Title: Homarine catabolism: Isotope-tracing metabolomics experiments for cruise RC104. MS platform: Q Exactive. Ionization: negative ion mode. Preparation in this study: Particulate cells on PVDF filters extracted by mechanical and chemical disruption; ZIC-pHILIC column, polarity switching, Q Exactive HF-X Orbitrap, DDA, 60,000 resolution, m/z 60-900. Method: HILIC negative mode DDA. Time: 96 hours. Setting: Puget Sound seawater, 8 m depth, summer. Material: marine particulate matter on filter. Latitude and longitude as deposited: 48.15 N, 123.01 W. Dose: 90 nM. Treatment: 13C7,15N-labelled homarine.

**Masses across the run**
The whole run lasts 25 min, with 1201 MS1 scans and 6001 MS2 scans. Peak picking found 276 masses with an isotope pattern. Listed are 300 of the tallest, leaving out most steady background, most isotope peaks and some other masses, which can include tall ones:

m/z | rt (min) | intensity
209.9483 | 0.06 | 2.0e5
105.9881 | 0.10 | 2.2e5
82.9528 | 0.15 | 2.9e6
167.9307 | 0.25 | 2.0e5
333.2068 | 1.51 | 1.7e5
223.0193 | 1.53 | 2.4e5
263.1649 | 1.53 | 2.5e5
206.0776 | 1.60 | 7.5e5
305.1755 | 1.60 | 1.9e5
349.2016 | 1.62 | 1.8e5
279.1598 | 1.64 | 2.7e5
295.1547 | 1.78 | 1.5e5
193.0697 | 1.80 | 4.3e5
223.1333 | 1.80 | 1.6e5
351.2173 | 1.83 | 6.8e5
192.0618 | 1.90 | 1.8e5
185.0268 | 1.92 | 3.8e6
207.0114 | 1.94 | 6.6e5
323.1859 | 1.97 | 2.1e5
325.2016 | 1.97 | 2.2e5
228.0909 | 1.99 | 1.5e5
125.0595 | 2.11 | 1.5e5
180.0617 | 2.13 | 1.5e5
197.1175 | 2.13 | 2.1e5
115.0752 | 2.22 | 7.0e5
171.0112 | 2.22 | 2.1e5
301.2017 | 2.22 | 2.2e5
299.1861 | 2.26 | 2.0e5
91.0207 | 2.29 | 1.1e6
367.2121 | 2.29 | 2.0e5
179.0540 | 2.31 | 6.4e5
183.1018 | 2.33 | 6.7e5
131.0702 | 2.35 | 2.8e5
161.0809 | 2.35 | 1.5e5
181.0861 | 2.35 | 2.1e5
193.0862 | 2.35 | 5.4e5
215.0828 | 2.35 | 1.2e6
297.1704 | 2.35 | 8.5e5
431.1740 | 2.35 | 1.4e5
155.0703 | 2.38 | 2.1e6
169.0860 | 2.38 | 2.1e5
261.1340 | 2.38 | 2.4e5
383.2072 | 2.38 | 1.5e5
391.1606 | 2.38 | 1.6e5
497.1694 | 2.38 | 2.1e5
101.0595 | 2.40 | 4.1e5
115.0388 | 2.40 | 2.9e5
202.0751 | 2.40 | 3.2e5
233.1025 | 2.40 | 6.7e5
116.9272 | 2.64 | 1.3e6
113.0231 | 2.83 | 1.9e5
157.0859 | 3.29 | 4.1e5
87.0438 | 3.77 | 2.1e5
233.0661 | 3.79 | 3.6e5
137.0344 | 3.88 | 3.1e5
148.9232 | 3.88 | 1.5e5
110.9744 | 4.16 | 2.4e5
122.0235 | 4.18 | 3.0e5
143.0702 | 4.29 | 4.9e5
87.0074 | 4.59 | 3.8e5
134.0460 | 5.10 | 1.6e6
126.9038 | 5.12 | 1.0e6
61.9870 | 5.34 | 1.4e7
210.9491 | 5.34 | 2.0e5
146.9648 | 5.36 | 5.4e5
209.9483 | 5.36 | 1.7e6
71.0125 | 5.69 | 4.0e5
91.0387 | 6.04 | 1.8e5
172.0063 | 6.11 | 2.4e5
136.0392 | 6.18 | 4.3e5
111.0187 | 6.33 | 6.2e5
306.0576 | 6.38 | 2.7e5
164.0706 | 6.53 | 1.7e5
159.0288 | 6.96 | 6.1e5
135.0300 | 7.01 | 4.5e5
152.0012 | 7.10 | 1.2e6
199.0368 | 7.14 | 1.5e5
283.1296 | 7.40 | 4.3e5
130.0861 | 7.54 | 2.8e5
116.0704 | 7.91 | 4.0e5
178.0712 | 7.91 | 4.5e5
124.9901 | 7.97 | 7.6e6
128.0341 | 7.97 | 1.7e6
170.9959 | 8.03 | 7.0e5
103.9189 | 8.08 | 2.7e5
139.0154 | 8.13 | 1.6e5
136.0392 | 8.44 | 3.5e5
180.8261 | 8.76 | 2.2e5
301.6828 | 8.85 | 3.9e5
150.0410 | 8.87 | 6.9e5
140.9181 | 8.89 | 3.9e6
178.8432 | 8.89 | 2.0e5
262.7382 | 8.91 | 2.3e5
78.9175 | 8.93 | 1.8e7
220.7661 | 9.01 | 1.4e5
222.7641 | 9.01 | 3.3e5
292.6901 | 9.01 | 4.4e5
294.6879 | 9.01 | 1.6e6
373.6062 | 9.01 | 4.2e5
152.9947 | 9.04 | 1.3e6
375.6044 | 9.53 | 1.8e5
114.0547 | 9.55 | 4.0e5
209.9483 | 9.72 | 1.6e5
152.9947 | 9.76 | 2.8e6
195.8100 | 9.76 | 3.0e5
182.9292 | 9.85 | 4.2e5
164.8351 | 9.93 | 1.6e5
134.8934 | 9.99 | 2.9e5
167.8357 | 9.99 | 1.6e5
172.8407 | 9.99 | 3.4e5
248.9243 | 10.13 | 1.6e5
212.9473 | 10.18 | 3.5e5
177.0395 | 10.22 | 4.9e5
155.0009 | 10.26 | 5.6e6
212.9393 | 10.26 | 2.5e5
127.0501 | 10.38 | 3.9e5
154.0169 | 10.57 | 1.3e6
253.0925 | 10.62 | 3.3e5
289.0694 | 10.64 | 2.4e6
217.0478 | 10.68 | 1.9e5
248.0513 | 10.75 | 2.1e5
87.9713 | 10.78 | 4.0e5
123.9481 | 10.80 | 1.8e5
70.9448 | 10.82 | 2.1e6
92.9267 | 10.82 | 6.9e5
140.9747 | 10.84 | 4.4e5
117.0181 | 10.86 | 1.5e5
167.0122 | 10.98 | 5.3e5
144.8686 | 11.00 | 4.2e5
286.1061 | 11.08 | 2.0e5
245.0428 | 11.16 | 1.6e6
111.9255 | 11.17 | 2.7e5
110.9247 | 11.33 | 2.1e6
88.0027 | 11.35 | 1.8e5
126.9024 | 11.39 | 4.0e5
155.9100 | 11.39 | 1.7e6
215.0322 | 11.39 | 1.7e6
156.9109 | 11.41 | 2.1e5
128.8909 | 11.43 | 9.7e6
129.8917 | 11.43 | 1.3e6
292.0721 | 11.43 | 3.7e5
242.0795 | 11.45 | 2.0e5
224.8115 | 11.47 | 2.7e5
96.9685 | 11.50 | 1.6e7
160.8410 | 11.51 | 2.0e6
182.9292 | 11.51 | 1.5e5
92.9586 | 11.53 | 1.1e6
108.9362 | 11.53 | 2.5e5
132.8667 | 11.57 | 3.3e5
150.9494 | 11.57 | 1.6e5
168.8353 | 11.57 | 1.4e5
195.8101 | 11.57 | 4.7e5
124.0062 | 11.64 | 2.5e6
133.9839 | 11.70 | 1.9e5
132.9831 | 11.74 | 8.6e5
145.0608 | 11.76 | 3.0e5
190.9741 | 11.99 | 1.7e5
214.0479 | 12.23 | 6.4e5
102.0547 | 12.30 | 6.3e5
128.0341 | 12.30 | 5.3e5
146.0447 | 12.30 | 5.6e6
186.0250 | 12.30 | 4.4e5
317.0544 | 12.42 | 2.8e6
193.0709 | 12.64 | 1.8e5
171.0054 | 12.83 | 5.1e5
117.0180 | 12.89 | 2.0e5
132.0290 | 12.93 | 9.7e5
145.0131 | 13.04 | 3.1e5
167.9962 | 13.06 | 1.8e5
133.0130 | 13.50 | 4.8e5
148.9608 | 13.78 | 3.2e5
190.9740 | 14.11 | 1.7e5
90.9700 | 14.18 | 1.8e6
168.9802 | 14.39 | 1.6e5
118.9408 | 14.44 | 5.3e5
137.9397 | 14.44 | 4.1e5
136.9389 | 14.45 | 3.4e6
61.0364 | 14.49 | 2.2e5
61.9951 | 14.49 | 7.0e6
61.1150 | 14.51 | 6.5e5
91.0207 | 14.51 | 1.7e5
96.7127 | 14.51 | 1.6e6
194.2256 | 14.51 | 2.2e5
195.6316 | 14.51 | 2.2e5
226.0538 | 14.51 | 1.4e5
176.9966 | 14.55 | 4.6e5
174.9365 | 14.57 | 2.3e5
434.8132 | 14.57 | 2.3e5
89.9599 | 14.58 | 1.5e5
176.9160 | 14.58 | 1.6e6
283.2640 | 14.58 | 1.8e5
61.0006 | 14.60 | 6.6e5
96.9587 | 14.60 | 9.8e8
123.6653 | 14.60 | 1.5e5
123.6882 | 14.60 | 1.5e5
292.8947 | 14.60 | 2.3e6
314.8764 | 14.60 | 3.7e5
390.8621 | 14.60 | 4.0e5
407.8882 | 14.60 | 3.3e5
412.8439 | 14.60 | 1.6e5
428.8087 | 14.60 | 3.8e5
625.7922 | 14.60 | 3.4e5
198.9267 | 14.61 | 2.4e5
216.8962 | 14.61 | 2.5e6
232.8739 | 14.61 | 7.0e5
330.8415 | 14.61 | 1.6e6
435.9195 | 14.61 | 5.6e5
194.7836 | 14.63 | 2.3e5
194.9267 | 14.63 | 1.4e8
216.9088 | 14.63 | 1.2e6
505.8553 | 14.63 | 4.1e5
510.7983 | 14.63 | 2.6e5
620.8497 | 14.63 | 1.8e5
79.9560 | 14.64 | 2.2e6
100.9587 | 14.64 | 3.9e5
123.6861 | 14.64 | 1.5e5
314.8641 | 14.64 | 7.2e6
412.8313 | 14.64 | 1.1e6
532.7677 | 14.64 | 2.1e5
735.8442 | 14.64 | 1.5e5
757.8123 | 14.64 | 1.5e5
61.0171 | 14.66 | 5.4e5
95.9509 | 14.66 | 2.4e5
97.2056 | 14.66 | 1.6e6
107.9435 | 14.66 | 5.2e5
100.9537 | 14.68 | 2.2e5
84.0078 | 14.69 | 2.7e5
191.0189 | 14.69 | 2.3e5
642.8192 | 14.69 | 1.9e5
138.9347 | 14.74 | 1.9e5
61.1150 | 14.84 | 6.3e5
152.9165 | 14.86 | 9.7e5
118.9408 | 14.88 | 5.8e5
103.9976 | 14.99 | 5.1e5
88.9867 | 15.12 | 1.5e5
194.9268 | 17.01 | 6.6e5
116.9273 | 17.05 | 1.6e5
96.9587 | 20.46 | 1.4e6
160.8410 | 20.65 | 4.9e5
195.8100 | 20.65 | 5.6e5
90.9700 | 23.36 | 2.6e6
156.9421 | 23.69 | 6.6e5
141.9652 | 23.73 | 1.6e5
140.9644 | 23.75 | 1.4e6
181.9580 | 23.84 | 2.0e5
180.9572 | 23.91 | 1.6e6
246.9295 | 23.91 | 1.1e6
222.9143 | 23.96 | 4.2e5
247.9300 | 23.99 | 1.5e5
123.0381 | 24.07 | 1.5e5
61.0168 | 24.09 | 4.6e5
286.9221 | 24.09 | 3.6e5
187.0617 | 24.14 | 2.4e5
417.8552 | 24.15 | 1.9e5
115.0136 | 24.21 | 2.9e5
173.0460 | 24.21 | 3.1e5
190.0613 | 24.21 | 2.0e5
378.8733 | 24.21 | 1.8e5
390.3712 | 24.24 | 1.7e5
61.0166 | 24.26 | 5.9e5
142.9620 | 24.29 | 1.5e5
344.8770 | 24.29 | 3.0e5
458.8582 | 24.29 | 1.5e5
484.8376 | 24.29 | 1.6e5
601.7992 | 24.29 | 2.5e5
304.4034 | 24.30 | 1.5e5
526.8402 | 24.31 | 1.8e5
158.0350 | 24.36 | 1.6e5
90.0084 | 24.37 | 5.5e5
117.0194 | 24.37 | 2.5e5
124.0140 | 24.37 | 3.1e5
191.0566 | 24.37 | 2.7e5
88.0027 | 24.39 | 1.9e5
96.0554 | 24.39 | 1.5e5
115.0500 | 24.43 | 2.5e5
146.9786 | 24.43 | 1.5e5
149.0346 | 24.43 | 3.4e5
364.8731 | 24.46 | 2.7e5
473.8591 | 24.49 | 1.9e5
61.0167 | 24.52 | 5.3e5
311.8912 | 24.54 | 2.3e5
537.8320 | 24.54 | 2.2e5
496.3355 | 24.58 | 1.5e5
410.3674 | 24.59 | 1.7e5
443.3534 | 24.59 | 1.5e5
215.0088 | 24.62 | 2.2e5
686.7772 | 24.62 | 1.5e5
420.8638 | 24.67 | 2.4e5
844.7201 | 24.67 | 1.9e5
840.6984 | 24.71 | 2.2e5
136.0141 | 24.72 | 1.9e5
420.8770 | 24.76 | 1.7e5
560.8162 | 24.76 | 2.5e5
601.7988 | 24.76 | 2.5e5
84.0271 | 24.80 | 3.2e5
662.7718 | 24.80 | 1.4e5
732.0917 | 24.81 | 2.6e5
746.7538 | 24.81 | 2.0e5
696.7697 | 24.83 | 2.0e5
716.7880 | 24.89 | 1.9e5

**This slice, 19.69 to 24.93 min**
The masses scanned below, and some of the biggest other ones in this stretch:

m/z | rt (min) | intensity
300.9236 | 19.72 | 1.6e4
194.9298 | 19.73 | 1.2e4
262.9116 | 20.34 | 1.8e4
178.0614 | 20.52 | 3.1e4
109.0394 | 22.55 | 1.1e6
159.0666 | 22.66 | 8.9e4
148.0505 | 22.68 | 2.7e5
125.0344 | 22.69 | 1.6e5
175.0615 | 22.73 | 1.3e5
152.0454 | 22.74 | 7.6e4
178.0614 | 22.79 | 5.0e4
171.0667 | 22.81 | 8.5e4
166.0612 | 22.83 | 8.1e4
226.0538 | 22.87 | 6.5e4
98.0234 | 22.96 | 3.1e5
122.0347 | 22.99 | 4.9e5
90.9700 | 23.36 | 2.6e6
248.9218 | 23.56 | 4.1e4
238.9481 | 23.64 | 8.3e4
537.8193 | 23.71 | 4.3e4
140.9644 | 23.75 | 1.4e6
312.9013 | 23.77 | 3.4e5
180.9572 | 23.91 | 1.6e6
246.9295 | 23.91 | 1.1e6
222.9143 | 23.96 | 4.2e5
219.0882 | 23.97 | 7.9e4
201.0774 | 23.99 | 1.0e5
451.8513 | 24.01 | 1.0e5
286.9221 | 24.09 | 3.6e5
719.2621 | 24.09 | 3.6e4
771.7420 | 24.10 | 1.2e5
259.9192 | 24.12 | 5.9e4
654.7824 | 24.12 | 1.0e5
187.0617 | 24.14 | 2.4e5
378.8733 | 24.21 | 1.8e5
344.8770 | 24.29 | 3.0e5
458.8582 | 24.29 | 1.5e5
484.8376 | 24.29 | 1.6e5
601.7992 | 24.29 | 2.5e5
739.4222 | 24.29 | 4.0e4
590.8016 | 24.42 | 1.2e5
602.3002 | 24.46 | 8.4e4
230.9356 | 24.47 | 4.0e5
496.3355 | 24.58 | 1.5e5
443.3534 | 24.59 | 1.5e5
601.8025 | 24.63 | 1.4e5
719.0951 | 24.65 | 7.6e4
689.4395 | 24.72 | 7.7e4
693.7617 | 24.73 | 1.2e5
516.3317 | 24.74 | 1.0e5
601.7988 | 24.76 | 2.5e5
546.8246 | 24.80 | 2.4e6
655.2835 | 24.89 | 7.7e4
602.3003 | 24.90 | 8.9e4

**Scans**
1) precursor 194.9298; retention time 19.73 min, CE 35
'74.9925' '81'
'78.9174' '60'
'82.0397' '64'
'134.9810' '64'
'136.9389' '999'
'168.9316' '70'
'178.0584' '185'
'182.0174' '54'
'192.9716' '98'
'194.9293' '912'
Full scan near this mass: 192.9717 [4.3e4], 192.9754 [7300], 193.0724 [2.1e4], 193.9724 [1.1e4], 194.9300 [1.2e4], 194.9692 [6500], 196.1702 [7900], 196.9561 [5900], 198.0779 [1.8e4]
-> Reads as inorganic or metal-containing ion.

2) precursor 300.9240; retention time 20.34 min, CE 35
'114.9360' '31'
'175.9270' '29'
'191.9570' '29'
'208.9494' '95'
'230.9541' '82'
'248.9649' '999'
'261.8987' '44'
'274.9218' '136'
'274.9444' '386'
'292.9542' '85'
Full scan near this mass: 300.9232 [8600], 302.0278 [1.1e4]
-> Reads as inorganic or metal-containing ion.

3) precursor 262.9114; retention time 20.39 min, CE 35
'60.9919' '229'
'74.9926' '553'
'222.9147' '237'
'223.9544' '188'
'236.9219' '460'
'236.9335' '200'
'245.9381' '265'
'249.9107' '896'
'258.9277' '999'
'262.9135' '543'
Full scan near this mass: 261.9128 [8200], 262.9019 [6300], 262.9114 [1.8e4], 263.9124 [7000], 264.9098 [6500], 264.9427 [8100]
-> Reads as inorganic or metal-containing ion.

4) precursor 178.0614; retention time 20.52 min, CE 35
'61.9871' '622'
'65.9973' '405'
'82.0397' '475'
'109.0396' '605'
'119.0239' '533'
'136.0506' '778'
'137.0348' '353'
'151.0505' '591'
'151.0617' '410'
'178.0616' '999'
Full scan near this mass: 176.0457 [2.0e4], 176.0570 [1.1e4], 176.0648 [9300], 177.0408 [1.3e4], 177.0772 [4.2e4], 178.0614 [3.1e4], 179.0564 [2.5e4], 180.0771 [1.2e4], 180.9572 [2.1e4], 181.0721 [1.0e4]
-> Tentative composition C8H8N3O2-. This scan alone may not settle the call.

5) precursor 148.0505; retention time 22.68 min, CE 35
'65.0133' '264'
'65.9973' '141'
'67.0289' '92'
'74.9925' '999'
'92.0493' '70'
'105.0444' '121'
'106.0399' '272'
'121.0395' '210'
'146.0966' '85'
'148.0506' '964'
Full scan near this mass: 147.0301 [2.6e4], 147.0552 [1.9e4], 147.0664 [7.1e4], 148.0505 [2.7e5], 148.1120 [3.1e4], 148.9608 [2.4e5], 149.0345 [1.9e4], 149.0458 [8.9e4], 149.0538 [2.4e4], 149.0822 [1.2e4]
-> Tentative composition C7H6N3O-. This spectrum alone may not be enough to confirm it.

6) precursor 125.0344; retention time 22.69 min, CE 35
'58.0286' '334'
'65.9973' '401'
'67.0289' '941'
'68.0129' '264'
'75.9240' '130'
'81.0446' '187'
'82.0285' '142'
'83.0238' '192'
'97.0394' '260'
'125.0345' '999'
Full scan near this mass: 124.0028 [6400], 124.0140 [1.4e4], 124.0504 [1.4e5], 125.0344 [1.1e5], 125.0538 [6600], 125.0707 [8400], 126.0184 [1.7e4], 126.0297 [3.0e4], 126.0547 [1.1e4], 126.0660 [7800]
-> Precursor loses CO to 97.0394, C2H2O to 83.0238, HNCO to 82.0285, CO2 to 81.0446. No formula scored well. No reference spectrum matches.

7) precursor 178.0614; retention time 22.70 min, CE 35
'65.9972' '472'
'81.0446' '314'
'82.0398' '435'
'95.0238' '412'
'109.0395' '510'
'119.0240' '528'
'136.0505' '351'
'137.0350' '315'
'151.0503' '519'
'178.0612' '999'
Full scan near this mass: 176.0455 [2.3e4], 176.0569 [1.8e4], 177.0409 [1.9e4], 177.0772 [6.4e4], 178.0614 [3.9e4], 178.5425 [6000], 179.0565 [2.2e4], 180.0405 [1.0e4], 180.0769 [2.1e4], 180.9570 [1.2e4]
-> Tentative composition C8H8N3O2-. This scan alone may not settle the call.

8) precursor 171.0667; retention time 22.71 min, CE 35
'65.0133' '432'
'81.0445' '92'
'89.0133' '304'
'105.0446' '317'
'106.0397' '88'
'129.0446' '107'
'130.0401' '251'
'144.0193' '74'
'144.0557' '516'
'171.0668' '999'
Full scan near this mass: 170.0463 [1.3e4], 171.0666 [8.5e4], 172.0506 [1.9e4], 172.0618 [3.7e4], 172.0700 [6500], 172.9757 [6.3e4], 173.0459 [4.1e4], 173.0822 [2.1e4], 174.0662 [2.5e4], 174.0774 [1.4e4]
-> Tentative composition C9H7N4-. This spectrum alone may not be enough to confirm it.

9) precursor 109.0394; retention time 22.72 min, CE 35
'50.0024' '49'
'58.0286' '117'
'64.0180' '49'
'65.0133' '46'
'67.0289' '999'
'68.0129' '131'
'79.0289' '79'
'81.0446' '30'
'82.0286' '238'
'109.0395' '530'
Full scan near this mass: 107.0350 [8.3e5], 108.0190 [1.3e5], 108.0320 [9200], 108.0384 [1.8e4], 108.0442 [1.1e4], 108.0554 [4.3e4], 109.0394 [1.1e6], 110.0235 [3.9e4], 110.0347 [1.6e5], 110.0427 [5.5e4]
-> Precursor loses HCN to 82.0286, C2H2O to 67.0289. No formula scored well. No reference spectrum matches.

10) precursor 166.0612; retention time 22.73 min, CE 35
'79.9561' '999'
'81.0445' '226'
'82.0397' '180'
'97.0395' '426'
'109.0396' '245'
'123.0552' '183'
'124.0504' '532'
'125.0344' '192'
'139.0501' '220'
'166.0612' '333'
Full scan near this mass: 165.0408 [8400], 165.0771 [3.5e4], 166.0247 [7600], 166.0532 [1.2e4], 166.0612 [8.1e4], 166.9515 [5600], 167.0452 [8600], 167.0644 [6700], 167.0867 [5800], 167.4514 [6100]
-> Precursor loses HCN to 139.0501, C2H2O to 124.0504, HNCO to 123.0552. No formula scored well. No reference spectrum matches.

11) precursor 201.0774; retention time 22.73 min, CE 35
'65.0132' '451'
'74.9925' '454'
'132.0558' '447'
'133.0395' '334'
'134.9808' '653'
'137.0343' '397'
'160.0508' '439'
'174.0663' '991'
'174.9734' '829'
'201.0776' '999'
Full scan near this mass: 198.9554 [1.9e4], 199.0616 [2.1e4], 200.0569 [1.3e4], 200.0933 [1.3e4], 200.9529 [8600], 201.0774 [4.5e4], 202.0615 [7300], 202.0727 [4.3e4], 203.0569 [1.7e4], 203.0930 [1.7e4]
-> Precursor loses HCN to 174.0663. No formula scored well. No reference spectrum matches.

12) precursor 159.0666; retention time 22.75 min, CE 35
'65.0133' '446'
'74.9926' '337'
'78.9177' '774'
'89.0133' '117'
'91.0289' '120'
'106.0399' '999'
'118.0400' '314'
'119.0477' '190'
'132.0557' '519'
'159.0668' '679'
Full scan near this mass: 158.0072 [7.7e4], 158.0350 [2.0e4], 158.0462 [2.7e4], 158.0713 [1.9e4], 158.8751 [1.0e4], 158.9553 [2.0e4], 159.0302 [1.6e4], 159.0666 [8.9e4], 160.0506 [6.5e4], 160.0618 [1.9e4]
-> Tentative composition C8H7N4-. This scan alone may not settle the call.

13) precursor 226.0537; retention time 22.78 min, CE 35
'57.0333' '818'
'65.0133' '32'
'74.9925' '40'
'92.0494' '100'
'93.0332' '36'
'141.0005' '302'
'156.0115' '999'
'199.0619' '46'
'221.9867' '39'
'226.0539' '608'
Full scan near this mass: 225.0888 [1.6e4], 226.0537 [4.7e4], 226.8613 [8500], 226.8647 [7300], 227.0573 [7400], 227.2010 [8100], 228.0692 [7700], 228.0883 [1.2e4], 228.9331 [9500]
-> Tentative composition C10H12NO3S-. This spectrum alone may not be enough to confirm it.

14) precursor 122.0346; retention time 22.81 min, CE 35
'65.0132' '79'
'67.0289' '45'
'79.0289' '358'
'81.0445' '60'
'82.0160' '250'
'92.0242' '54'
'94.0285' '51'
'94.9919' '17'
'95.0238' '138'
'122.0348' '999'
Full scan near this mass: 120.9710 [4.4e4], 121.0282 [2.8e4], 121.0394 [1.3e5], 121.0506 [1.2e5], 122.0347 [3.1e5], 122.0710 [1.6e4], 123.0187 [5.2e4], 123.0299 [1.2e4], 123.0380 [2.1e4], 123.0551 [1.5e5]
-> Precursor loses HCN to 95.0238, CH2O to 92.0242, HNCO to 79.0289. No formula scored well. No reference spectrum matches.

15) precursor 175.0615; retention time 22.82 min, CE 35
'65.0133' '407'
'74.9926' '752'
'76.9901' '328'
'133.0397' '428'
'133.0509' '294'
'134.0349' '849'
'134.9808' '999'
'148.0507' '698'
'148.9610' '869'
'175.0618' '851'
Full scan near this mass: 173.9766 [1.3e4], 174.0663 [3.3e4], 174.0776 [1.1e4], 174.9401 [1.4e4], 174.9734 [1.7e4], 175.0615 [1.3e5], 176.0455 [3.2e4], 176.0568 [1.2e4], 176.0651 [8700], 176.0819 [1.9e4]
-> Tentative composition C7H11O5-. Much of the strong signal is not assigned to this ion.

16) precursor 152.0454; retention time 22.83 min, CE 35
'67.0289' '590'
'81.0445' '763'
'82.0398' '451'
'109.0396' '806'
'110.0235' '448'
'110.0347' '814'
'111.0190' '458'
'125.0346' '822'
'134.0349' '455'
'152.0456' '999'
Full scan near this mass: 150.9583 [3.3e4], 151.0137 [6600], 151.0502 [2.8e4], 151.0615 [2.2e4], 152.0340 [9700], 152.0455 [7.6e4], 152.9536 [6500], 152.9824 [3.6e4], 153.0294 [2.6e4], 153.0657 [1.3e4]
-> Tentative composition C6H6N3O2-.

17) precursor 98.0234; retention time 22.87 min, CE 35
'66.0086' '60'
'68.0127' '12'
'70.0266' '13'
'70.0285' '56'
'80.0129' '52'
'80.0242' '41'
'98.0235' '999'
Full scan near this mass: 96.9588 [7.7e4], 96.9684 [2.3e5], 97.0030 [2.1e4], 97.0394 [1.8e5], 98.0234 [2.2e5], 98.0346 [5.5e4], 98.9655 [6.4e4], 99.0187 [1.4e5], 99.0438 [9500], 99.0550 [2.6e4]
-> Precursor loses H2O to 80.0129, CO to 70.0285, CH2O to 68.0127. No formula scored well. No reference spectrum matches.

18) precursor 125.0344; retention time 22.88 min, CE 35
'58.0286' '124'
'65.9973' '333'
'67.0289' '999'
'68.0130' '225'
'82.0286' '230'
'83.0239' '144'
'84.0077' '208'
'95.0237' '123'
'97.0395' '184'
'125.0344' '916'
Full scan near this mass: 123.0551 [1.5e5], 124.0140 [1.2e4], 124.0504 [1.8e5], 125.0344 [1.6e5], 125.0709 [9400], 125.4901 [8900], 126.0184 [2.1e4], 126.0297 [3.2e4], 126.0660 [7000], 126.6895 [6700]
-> Precursor loses CO to 97.0395, CH2O to 95.0237, C2H2O to 83.0239, HNCO to 82.0286. No formula scored well. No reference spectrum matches.

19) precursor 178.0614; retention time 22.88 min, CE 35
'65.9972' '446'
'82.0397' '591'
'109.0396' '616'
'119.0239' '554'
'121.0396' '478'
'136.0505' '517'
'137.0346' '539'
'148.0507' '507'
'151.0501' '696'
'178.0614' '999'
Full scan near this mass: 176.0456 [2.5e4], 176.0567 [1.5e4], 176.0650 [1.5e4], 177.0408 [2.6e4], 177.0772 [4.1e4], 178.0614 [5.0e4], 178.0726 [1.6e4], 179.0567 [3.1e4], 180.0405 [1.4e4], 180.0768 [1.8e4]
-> Tentative composition C8H8N3O2-. This scan alone may not settle the call.

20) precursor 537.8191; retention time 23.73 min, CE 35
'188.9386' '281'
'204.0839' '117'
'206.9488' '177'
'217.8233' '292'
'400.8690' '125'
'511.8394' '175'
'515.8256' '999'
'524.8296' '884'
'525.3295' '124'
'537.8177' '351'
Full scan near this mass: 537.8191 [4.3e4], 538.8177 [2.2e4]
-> Reads as inorganic or metal-containing ion.

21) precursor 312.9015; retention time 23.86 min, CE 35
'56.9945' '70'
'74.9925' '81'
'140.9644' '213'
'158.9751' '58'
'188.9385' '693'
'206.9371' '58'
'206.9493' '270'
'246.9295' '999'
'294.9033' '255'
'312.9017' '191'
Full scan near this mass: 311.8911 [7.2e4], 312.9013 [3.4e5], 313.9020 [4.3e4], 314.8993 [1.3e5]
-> Reads as inorganic or metal-containing ion.

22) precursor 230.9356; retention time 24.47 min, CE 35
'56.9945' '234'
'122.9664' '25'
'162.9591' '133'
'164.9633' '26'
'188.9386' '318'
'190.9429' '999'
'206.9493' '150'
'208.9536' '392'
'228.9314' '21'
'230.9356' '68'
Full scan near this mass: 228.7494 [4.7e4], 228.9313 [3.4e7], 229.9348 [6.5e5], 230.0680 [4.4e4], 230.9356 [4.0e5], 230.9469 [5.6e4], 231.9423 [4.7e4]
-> Reads as inorganic or metal-containing ion.

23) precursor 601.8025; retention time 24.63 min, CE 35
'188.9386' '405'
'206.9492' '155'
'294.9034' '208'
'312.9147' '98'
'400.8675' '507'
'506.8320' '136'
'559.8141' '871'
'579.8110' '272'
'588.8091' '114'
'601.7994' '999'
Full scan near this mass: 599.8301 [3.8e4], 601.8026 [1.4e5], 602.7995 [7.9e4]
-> Reads as inorganic or metal-containing ion.

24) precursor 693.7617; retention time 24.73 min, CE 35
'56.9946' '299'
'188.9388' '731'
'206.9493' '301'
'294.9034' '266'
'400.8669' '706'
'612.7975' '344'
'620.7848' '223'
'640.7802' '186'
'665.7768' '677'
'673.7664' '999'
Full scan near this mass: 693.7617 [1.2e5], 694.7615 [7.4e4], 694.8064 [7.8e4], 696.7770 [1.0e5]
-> Reads as inorganic or metal-containing ion.

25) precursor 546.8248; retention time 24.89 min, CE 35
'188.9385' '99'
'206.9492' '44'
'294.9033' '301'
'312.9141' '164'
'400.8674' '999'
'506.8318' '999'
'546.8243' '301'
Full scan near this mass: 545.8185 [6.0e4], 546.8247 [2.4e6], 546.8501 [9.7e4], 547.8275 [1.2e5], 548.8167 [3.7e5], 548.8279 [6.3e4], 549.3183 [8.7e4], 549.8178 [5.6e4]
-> Reads as inorganic or metal-containing ion.

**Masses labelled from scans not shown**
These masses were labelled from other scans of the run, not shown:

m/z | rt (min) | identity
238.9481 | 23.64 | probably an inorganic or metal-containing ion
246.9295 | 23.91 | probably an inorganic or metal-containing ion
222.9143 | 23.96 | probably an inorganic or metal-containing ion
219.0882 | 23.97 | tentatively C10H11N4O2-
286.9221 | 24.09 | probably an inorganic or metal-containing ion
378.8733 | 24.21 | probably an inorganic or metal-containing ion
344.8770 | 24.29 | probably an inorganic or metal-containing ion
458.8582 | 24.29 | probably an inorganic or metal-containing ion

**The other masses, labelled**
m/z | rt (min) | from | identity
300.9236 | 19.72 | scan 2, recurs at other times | probably an inorganic or metal-containing ion (perhaps background, or a peak's tail)
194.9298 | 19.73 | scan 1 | probably an inorganic or metal-containing ion
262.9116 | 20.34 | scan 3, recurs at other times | probably an inorganic or metal-containing ion (perhaps background, or a peak's tail)
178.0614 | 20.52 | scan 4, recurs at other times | tentatively C8H8N3O2- (perhaps background, or a peak's tail)
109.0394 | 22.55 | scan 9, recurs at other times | no label (perhaps background, or a peak's tail)
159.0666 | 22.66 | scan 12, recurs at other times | tentatively C8H7N4- (perhaps background, or a peak's tail)
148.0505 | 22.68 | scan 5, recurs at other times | tentatively C7H6N3O- (perhaps background, or a peak's tail)
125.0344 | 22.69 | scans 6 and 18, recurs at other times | no label (perhaps background, or a peak's tail)
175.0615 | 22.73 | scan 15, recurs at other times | tentatively C7H11O5- (the spectrum may be mixed) (perhaps background, or a peak's tail)
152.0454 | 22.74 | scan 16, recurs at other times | tentatively C6H6N3O2- (perhaps background, or a peak's tail)
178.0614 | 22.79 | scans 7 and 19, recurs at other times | tentatively C8H8N3O2- (perhaps background, or a peak's tail)
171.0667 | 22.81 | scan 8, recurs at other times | tentatively C9H7N4- (perhaps background, or a peak's tail)
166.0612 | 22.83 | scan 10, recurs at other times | no label (perhaps background, or a peak's tail)
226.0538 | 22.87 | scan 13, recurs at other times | tentatively C10H12NO3S- (perhaps background, or a peak's tail)
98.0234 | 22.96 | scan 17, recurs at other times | no label (perhaps background, or a peak's tail)
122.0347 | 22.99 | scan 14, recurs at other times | no label (perhaps background, or a peak's tail)
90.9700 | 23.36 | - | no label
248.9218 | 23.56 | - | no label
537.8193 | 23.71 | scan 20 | probably an inorganic or metal-containing ion
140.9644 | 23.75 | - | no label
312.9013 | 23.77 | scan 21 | probably an inorganic or metal-containing ion
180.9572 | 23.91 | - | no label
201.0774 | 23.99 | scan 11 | no label
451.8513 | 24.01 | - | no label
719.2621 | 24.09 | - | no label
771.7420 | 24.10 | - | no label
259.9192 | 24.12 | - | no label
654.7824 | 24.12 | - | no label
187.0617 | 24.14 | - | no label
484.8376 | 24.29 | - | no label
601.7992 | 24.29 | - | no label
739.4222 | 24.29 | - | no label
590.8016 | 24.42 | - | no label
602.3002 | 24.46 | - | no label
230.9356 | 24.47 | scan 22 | probably an inorganic or metal-containing ion
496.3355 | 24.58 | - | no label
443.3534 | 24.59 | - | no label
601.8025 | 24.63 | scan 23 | probably an inorganic or metal-containing ion
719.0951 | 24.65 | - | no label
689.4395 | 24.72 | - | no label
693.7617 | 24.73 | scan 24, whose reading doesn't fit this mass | no label
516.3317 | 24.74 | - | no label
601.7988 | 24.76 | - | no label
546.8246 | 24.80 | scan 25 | probably an inorganic or metal-containing ion
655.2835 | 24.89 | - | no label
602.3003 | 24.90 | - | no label